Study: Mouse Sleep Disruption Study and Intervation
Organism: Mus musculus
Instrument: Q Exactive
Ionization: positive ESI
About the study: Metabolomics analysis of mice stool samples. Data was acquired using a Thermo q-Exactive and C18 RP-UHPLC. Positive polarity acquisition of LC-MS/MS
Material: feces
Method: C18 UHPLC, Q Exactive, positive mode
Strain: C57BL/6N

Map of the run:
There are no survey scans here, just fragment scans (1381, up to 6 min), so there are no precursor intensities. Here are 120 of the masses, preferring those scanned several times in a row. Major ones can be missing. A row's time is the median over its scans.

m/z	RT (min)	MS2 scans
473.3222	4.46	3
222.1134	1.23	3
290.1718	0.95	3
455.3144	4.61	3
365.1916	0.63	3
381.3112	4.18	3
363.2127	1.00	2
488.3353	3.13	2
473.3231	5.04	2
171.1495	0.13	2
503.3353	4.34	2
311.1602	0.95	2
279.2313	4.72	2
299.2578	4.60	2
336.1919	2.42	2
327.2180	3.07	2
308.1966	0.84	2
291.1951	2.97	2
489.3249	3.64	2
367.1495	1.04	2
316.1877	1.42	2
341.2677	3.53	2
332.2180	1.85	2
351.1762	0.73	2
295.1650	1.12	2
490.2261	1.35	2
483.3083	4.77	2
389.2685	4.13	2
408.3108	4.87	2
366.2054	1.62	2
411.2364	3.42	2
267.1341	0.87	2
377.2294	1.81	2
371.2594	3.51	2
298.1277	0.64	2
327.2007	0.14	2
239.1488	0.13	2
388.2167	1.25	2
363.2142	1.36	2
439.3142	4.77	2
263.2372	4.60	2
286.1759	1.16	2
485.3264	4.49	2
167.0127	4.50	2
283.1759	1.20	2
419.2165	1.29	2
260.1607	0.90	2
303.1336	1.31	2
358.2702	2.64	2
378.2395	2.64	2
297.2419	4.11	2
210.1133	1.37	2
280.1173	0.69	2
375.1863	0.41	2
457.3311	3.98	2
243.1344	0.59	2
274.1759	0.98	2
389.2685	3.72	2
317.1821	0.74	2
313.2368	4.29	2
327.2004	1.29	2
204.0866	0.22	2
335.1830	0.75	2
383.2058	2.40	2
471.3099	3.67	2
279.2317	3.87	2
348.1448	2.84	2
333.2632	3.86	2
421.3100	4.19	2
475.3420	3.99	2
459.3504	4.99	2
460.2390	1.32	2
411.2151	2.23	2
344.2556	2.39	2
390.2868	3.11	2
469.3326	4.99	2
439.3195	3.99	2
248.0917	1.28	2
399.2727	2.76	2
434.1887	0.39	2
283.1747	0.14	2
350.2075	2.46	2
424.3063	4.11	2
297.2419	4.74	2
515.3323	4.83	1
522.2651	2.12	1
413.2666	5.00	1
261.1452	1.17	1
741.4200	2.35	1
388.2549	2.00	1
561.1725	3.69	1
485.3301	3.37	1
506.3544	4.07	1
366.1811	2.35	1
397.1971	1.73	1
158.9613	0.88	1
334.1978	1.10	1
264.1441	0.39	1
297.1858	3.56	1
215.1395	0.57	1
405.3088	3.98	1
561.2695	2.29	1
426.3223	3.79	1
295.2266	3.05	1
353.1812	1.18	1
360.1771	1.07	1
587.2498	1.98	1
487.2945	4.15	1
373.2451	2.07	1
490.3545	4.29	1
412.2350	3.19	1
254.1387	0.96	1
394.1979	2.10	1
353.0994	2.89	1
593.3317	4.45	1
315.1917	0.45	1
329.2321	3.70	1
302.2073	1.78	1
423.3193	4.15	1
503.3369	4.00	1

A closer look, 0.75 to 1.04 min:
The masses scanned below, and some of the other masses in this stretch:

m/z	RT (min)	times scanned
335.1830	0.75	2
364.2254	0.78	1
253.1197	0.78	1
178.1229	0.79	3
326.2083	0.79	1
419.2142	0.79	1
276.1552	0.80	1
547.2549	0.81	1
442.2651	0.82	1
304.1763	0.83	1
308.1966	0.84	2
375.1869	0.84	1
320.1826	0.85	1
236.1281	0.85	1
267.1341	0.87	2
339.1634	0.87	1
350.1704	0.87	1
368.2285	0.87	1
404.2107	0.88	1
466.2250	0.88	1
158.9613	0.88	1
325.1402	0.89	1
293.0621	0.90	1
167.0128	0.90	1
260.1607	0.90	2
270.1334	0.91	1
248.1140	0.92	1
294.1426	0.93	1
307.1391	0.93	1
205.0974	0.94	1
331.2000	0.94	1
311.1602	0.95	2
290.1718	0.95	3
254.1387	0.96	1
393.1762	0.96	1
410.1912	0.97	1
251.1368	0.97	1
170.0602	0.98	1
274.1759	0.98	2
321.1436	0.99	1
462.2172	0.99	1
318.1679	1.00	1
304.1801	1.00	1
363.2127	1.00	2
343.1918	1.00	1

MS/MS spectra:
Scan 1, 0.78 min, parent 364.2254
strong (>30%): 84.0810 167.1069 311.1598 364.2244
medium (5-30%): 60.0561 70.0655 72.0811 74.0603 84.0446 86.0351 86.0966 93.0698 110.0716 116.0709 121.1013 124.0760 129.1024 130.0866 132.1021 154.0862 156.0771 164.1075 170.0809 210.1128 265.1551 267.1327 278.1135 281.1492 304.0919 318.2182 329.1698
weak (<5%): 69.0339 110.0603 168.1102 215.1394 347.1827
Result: Fragments with one fitting formula: 121.1013 C9H13+, 116.0709 C5H10NO2+, 93.0698 C7H9+, 86.0966 C5H12N+, 84.0810 C5H10N+, 84.0446 C4H6NO+, 74.0603 C3H8NO+, 72.0811 C4H10N+, 70.0655 C4H8N+, 69.0339 C4H5O+. No confident formula. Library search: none.

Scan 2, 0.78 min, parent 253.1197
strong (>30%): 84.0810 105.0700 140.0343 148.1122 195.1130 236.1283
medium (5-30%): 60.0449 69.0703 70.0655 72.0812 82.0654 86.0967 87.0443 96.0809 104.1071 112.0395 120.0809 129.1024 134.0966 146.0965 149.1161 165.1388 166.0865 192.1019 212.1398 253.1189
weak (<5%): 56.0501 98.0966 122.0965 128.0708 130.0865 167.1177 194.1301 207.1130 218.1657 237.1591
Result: Ion C12H17N2O4+, likely [M+H]+ of C12H16N2O4; structure open. A better scan would help confirm this. Estimated probability 0.81.
Peak formulas, by exact mass: 56.0501 = C3H6N+ (loss of C9H11NO4); 60.0449 = C2H6NO+ (loss of C10H11NO3); 69.0703 = C5H9+ (loss of C7H8N2O4); 70.0655 = C4H8N+ (loss of C8H9NO4); 72.0812 = C4H10N+ (loss of C8H7NO4); 82.0654 = C5H8N+ (loss of C7H9NO4); 84.0810 = C5H10N+ (loss of C7H7NO4); 86.0967 = C5H12N+ (loss of C7H5NO4); 87.0443 = C4H7O2+ (loss of C8H10N2O2); 96.0809 = C6H10N+ (loss of C6H7NO4); 98.0966 = C6H12N+ (loss of C6H5NO4); 105.0700 = C8H9+ (loss of C4H8N2O4); 112.0395 = C5H6NO2+ (loss of C7H11NO2); 122.0965 = C8H12N+ (loss of C4H5NO4); 134.0966 = C9H12N+ (loss of C3H5NO4); 140.0343 = C6H6NO3+ (loss of C6H11NO); 146.0965 = C10H12N+ (loss of C2H5NO4); 148.1122 = C10H14N+ (loss of C2H3NO4); 165.1388 = C10H17N2+ (loss of C2O4); 166.0865 = C9H12NO2+ (loss of C3H5NO2); 192.1019 = C11H14NO2+ (loss of CH3NO2); 195.1130 = C10H15N2O2+ (loss of C2H2O2); 207.1130 = C11H15N2O2+ (loss of CH2O2); 253.1189 = precursor

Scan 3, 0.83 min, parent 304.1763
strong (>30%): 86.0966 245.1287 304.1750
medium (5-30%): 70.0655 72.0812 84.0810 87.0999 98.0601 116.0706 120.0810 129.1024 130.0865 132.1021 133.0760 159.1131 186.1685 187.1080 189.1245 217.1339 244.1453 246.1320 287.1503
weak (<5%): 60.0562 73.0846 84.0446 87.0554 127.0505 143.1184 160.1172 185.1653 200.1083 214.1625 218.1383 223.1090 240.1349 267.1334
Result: Ion C15H22N5O2+, likely [M+H]+ of C15H21N5O2; structure open. Estimated probability 0.71.
Peak formulas, by exact mass: 70.0655 = C4H8N+; 72.0812 = C4H10N+; 84.0446 = C4H6NO+; 84.0810 = C5H10N+; 86.0966 = C5H12N+; 87.0554 = C3H7N2O+; 98.0601 = C5H8NO+; 116.0706 = C5H10NO2+ (loss of C10H12N4); 127.0505 = C5H7N2O2+ (loss of C10H15N3); 132.1021 = C6H14NO2+ (loss of C9H8N4); 133.0760 = C8H9N2+ (loss of C7H13N3O2); 159.1131 = C7H15N2O2+ (loss of C8H7N3); 217.1339 = C13H17N2O+ (loss of C2H5N3O); 244.1453 = C14H18N3O+ (loss of CH4N2O); 245.1287 = C14H17N2O2+ (loss of CH5N3); 287.1503 = C15H19N4O2+ (loss of NH3); 304.1750 = precursor
Chance of each structure for C15H21N5O2 [M+H]+: 0.15 N=C(N)NCCCC1NC(=O)C(Cc2ccccc2)NC1=O; 0.85 other

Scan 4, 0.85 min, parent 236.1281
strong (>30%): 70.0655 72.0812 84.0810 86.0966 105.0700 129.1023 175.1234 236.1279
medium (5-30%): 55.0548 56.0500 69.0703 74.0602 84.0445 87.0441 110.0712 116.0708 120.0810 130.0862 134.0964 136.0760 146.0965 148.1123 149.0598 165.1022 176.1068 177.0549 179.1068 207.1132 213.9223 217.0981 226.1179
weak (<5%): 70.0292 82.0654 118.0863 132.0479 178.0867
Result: Ion C13H18NO3+, likely [M+H]+ of C13H17NO3; structure open. Estimated probability 0.82.
Peak formulas, by exact mass: 55.0548 = C4H7+ (loss of C9H11NO3); 56.0500 = C3H6N+ (loss of C10H12O3); 69.0703 = C5H9+ (loss of C8H9NO3); 70.0292 = C3H4NO+ (loss of C10H14O2); 70.0655 = C4H8N+ (loss of C9H10O3); 72.0812 = C4H10N+ (loss of C9H8O3); 74.0602 = C3H8NO+ (loss of C10H10O2); 82.0654 = C5H8N+ (loss of C8H10O3); 84.0445 = C4H6NO+ (loss of C9H12O2); 84.0810 = C5H10N+ (loss of C8H8O3); 86.0966 = C5H12N+ (loss of C8H6O3); 87.0441 = C4H7O2+ (loss of C9H11NO); 105.0700 = C8H9+ (loss of C5H9NO3); 116.0708 = C5H10NO2+ (loss of C8H8O); 118.0863 = C5H12NO2+ (loss of C8H6O); 134.0964 = C9H12N+ (loss of C4H6O3); 136.0760 = C8H10NO+ (loss of C5H8O2); 146.0965 = C10H12N+ (loss of C3H6O3); 148.1123 = C10H14N+ (loss of C3H4O3); 149.0598 = C9H9O2+ (loss of C4H9NO); 176.1068 = C11H14NO+ (loss of C2H4O2); 177.0549 = C10H9O3+ (loss of C3H9N); 178.0867 = C10H12NO2+ (loss of C3H6O); 179.1068 = C11H15O2+ (loss of C2H3NO); 236.1279 = precursor

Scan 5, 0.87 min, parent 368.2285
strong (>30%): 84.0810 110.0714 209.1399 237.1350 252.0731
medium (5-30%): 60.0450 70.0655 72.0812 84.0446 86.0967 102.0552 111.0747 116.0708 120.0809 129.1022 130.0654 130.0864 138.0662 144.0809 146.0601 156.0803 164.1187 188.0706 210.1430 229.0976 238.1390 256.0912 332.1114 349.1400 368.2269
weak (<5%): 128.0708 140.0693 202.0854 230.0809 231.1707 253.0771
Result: Ion C17H30N5O4+, likely [M+H]+ of C17H29N5O4; structure open. Estimated probability 0.95.
Peak formulas, by exact mass: 60.0450 = C2H6NO+; 70.0655 = C4H8N+; 72.0812 = C4H10N+; 84.0446 = C4H6NO+; 84.0810 = C5H10N+; 86.0967 = C5H12N+; 102.0552 = C4H8NO2+; 110.0714 = C5H8N3+; 116.0708 = C5H10NO2+; 128.0708 = C6H10NO2+; 130.0654 = C9H8N+; 138.0662 = C6H8N3O+; 144.0809 = C10H10N+; 146.0601 = C9H8NO+; 156.0803 = C11H10N+; 164.1187 = C9H14N3+; 188.0706 = C11H10NO2+; 209.1399 = C10H17N4O+ (loss of C7H13NO3); 231.1707 = C11H23N2O3+ (loss of C6H7N3O); 237.1350 = C11H17N4O2+ (loss of C6H13NO2); 368.2269 = precursor
Chance of each structure for C17H29N5O4 [M+H]+: 0.17 CCC(C)C(NC(=O)C(NC(=O)C(N)Cc1cnc[nH]1)C(C)C)C(=O)O; 0.06 CC(C)CC(NC(=O)C(NC(=O)C(N)Cc1cnc[nH]1)C(C)C)C(=O)O; 0.77 other

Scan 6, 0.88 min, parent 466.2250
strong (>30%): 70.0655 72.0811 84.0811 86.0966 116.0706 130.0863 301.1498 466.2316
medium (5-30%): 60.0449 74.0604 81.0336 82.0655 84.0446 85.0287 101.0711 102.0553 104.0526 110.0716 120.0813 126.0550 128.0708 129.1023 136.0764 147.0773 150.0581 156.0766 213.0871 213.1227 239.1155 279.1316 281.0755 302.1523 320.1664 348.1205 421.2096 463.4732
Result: Fragments with one fitting formula: 156.0766 C6H10N3O2+, 136.0764 C8H10NO+, 116.0706 C5H10NO2+, 102.0553 C4H8NO2+, 101.0711 C4H9N2O+, 86.0966 C5H12N+, 85.0287 C4H5O2+, 84.0811 C5H10N+, 84.0446 C4H6NO+, 82.0655 C5H8N+, 74.0604 C3H8NO+, 72.0811 C4H10N+, 70.0655 C4H8N+, 60.0449 C2H6NO+. No confident formula. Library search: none.

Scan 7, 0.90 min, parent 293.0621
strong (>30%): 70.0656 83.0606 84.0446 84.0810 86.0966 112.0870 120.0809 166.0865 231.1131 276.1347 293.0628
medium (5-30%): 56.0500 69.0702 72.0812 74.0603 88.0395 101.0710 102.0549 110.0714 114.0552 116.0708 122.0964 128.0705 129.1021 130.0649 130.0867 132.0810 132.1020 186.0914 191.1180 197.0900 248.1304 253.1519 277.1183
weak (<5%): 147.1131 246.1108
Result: Fragments with one fitting formula: 102.0549 C4H8NO2+, 101.0710 C4H9N2O+, 88.0395 C3H6NO2+, 86.0966 C5H12N+, 84.0810 C5H10N+, 84.0446 C4H6NO+, 83.0606 C4H7N2+, 74.0603 C3H8NO+, 72.0812 C4H10N+, 70.0656 C4H8N+, 69.0702 C5H9+, 56.0500 C3H6N+. No confident formula. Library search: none.

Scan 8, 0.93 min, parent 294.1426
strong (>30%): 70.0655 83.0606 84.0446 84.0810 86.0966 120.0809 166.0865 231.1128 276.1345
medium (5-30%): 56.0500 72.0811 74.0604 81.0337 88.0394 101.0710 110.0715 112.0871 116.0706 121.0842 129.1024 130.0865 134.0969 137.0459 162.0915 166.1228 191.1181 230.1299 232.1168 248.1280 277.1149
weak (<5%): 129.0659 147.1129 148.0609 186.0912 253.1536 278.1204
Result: Tentatively Gln-Phe, NC(=O)CCC(N)C(=O)NC(Cc1ccccc1)C(=O)O or a related isomer (C14H19N3O4, [M+H]+). Estimated probability 0.61. Likely class: Carboxylic acids and derivatives.
Peak formulas, by exact mass: 56.0500 = C3H6N+; 70.0655 = C4H8N+; 72.0811 = C4H10N+; 74.0604 = C3H8NO+; 81.0337 = C5H5O+; 83.0606 = C4H7N2+; 84.0446 = C4H6NO+; 84.0810 = C5H10N+; 86.0966 = C5H12N+; 88.0394 = C3H6NO2+; 101.0710 = C4H9N2O+ (loss of C10H11NO3); 110.0715 = C5H8N3+ (loss of C9H12O4); 112.0871 = C5H10N3+ (loss of C9H10O4); 116.0706 = C5H10NO2+ (loss of C9H10N2O2); 129.0659 = C5H9N2O2+ (loss of C9H11NO2); 134.0969 = C9H12N+ (loss of C5H8N2O4); 147.1129 = C6H15N2O2+ (loss of C8H5NO2); 148.0609 = C5H10NO4+ (loss of C9H10N2); 162.0915 = C10H12NO+ (loss of C4H8N2O3); 166.0865 = C9H12NO2+ (loss of C5H8N2O2); 166.1228 = C10H16NO+ (loss of C4H4N2O3); 186.0912 = C12H12NO+ (loss of C2H8N2O3); 191.1181 = C11H15N2O+ (loss of C3H5NO3); 230.1299 = C13H16N3O+ (loss of CH2O2 + H2O); 231.1128 = C13H15N2O2+ (loss of CH5NO2); 276.1345 = C14H18N3O3+ (loss of H2O)

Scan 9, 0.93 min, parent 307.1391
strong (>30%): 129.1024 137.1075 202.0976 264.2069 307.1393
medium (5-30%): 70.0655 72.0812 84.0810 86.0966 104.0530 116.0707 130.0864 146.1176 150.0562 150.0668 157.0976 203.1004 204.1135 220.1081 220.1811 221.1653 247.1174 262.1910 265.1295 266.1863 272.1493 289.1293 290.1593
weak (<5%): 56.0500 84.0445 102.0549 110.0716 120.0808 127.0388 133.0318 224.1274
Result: Precursor loses H2O to 289.1293, C2H2O to 265.1295, C2H4O2 to 247.1174. Fragments with one fitting formula: 137.1075 C8H13N2+, 116.0707 C5H10NO2+, 102.0549 C4H8NO2+, 86.0966 C5H12N+, 84.0810 C5H10N+, 84.0445 C4H6NO+, 72.0812 C4H10N+, 70.0655 C4H8N+, 56.0500 C3H6N+. No confident formula. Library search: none.

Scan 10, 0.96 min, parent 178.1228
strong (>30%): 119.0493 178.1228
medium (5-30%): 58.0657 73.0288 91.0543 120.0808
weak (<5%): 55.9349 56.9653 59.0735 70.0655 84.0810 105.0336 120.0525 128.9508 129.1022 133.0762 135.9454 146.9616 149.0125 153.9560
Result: [M]+ of C11H16NO, probably trimethyl(phenacyl)azanium, C[N+](C)(C)CC(=O)c1ccccc1. Estimated probability 0.75.
Peak formulas, by exact mass: 58.0657 = C3H8N+ dimethyliminium; 70.0655 = C4H8N+ (loss of C7H8O); 84.0810 = C5H10N+ (loss of C6H6O); 91.0543 = C7H7+ (loss of C4H9NO); 105.0336 = C7H5O+ benzoyl; 119.0493 = C8H7O+ (*CC(=O)c1ccccc1); 178.1228 = precursor
Chance of each structure for C11H16NO [M]+: 0.75 trimethyl(phenacyl)azanium, C[N+](C)(C)CC(=O)c1ccccc1; 0.25 other

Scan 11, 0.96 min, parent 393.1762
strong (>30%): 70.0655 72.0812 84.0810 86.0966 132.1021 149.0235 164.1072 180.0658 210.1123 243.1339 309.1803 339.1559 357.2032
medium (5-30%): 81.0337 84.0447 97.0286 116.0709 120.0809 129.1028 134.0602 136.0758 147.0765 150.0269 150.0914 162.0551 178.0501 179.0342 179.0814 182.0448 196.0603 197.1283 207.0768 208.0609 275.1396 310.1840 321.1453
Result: Fragments with one fitting formula: 147.0765 C5H11N2O3+, 116.0709 C5H10NO2+, 86.0966 C5H12N+, 84.0810 C5H10N+, 84.0447 C4H6NO+, 72.0812 C4H10N+, 70.0655 C4H8N+. Candidate ion formulas, none certain: C18H25N4O6+ 0.09. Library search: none.

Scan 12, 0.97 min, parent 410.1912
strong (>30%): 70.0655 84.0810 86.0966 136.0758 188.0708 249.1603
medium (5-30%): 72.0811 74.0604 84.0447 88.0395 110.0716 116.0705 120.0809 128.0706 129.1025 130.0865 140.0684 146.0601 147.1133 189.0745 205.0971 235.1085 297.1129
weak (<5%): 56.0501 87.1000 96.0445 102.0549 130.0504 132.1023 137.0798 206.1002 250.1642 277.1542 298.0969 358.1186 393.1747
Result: Ion C19H28N3O7+, likely [M+H]+ of C19H27N3O7; structure open. Estimated probability 0.92.
Peak formulas, by exact mass: 56.0501 = C3H6N+; 70.0655 = C4H8N+; 72.0811 = C4H10N+; 74.0604 = C3H8NO+; 84.0447 = C4H6NO+; 84.0810 = C5H10N+; 86.0966 = C5H12N+; 88.0395 = C3H6NO2+; 102.0549 = C4H8NO2+; 110.0716 = C5H8N3+; 116.0705 = C5H10NO2+; 128.0706 = C6H10NO2+; 136.0758 = C8H10NO+; 146.0601 = C9H8NO+; 147.1133 = C6H15N2O2+; 188.0708 = C11H10NO2+; 205.0971 = C11H13N2O2+; 235.1085 = C12H15N2O3+ (loss of C7H13NO4); 249.1603 = C14H21N2O2+ (loss of C5H7NO5); 277.1542 = C15H21N2O3+ (loss of C4H7NO4); 297.1129 = C18H17O4+
Chance of each structure for C19H27N3O7 [M+H]+: 0.25 Leu-Tyr-Asp, CC(C)CC(N)C(=O)NC(Cc1ccc(O)cc1)C(=O)NC(CC(=O)O)C(=O)O; 0.06 Ile-Tyr-Asp, CCC(C)C(N)C(=O)NC(Cc1ccc(O)cc1)C(=O)NC(CC(=O)O)C(=O)O; 0.69 other

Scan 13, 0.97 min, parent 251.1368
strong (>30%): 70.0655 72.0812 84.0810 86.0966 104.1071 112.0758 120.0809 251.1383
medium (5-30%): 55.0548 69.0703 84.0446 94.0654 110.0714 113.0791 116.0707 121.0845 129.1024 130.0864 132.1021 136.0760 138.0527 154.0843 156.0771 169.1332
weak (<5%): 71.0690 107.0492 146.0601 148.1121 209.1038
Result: Ion C11H20N2NaO3+, likely [M+Na]+ of C11H20N2O3; structure open. A better scan would help confirm this. Estimated probability 0.84.
Peak formulas, by exact mass: 55.0548 = C4H7+ (loss of C7H13N2NaO3); 69.0703 = C5H9+ (loss of C6H11N2NaO3); 70.0655 = C4H8N+ (loss of C7H12NNaO3); 72.0812 = C4H10N+ (loss of C7H10NNaO3); 84.0446 = C4H6NO+ (loss of C7H14NNaO2); 84.0810 = C5H10N+ (loss of C6H10NNaO3); 86.0966 = C5H12N+ (loss of C6H8NNaO3); 94.0654 = C6H8N+ (loss of C5H12NNaO3); 104.1071 = C5H14NO+ (loss of C6H6NNaO2); 107.0492 = C7H7O+; 112.0758 = C6H10NO+ (loss of C5H10NNaO2); 116.0707 = C5H10NO2+ (loss of C6H10NNaO); 132.1021 = C6H14NO2+ (loss of C5H6NNaO); 136.0760 = C8H10NO+; 138.0527 = C5H9NNaO2+ (loss of C6H11NO); 146.0601 = C9H8NO+; 148.1121 = C10H14N+; 154.0843 = C6H13NNaO2+ (loss of C5H7NO); 169.1332 = C9H17N2O+ (loss of C2H3NaO2); 251.1383 = precursor

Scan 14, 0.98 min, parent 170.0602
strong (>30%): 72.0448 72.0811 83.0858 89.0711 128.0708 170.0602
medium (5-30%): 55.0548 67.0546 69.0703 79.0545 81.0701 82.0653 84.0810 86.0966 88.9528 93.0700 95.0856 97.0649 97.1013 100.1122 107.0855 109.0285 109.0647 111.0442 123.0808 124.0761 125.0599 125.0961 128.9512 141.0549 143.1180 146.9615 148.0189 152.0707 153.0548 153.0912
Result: Best ion formula, uncertain: C11H8NO+. This spectrum alone may not be enough to confirm it. Some main peaks are unassigned, so the spectrum may be mixed.

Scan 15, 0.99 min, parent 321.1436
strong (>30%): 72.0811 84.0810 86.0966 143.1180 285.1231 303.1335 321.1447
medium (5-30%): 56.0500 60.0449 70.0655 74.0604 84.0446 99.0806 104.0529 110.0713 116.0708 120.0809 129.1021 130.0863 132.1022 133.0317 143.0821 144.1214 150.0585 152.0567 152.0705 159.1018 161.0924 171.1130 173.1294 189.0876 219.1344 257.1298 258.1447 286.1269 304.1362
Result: Best ion formula, uncertain: C16H21N2O5+. Estimated probability 0.74.
Peak formulas, by exact mass: 56.0500 = C3H6N+; 60.0449 = C2H6NO+; 70.0655 = C4H8N+; 72.0811 = C4H10N+; 74.0604 = C3H8NO+; 84.0446 = C4H6NO+; 84.0810 = C5H10N+; 86.0966 = C5H12N+; 99.0806 = C6H11O+; 116.0708 = C5H10NO2+; 132.1022 = C6H14NO2+ (loss of C10H7NO3); 143.0821 = C6H11N2O2+ (loss of C10H10O3); 143.1180 = C7H15N2O+ (loss of C9H6O4); 152.0705 = C8H10NO2+ (loss of C8H11NO3); 159.1018 = C8H15O3+ (loss of C8H6N2O2); 161.0924 = C6H13N2O3+ (loss of C10H8O2); 171.1130 = C8H15N2O2+ (loss of C8H6O3); 173.1294 = C8H17N2O2+ (loss of C8H4O3); 189.0876 = C7H13N2O4+ (loss of C9H8O); 257.1298 = C15H17N2O2+ (loss of CH2O2 + H2O); 285.1231 = C16H17N2O3+ (loss of 2 H2O); 303.1335 = C16H19N2O4+ (loss of H2O); 321.1447 = precursor

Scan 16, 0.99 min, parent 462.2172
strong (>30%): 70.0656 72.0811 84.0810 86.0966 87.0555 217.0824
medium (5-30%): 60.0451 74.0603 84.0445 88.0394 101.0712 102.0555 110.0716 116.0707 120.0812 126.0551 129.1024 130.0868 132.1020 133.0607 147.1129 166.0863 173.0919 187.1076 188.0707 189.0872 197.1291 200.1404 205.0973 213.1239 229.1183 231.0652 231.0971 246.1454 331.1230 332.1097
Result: Fragments with one fitting formula: 173.0919 C7H13N2O3+, 116.0707 C5H10NO2+, 102.0555 C4H8NO2+, 101.0712 C4H9N2O+, 88.0394 C3H6NO2+, 87.0555 C3H7N2O+, 86.0966 C5H12N+, 84.0810 C5H10N+, 84.0445 C4H6NO+, 74.0603 C3H8NO+, 72.0811 C4H10N+, 70.0656 C4H8N+, 60.0451 C2H6NO+. No confident formula. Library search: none.

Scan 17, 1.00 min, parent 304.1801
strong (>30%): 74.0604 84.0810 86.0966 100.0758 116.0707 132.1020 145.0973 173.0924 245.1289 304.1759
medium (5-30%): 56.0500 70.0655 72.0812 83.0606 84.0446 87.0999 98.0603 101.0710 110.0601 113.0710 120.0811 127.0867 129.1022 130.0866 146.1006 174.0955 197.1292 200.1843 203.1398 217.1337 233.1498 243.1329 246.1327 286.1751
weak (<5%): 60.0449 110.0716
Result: Fragments with one fitting formula: 116.0707 C5H10NO2+, 113.0710 C5H9N2O+, 101.0710 C4H9N2O+, 86.0966 C5H12N+, 84.0810 C5H10N+, 84.0446 C4H6NO+, 83.0606 C4H7N2+, 74.0604 C3H8NO+, 72.0812 C4H10N+, 70.0655 C4H8N+, 56.0500 C3H6N+. No confident formula. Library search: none.

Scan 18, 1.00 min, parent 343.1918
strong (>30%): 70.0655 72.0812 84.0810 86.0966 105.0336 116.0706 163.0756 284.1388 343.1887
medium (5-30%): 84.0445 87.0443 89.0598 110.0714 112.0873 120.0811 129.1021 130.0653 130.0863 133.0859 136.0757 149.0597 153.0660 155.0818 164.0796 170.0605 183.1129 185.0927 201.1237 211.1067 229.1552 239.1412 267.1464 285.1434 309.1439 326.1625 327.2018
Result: Fragments with one fitting formula: 130.0653 C9H8N+, 116.0706 C5H10NO2+, 89.0598 C4H9O2+, 87.0443 C4H7O2+, 86.0966 C5H12N+, 84.0810 C5H10N+, 84.0445 C4H6NO+, 72.0812 C4H10N+, 70.0655 C4H8N+. No confident formula. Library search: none.

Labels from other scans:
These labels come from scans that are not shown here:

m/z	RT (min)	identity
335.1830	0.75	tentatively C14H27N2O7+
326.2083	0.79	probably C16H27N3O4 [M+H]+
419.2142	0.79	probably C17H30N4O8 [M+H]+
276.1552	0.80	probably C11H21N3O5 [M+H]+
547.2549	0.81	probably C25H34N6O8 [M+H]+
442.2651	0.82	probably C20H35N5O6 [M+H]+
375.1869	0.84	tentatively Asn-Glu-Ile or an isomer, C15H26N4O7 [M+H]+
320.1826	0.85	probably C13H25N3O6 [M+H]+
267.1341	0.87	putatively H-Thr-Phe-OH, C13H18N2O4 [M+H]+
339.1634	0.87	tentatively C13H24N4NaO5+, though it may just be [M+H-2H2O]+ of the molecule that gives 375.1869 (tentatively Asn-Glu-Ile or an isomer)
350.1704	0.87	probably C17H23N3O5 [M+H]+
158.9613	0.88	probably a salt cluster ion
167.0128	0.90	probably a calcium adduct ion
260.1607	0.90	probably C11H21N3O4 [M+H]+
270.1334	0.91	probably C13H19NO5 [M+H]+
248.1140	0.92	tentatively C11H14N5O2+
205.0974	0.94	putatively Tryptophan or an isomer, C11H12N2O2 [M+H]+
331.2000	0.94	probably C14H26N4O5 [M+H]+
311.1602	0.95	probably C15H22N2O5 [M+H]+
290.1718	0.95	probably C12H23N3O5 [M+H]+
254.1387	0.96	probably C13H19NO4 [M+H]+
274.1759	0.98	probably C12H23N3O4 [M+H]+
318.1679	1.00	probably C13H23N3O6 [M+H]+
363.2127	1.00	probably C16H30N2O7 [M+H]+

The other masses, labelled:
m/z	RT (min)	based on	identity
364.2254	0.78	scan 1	unlabelled
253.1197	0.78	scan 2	probably C12H16N2O4 [M+H]+
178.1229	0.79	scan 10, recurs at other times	likely trimethyl(phenacyl)azanium, C11H16NO [M]+ (perhaps background, or a peak's tail)
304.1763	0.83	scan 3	probably C15H21N5O2 [M+H]+
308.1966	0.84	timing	probably [M+H-H2O]+ of the molecule that gives 326.2083 (C16H27N3O4)
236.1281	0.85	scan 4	probably C13H17NO3 [M+H]+
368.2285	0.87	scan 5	probably C17H29N5O4 [M+H]+
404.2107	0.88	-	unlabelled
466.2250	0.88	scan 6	unlabelled
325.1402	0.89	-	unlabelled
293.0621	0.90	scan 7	unlabelled
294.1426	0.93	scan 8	tentatively Gln-Phe or an isomer, C14H19N3O4 [M+H]+
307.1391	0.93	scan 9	unlabelled
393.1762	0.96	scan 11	unlabelled
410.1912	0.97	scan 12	probably C19H27N3O7 [M+H]+
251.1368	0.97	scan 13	probably C11H20N2O3 [M+Na]+
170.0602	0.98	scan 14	tentatively C11H8NO+ (the spectrum may be mixed)
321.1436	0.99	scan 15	tentatively C16H21N2O5+
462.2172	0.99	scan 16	unlabelled
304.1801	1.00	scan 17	unlabelled
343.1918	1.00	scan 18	unlabelled

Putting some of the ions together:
- At 0.79 min, 2 masses probably come from one molecule, C16H27N3O4: 326.2083 [M+H]+ and 308.1966 [M+H-H2O]+.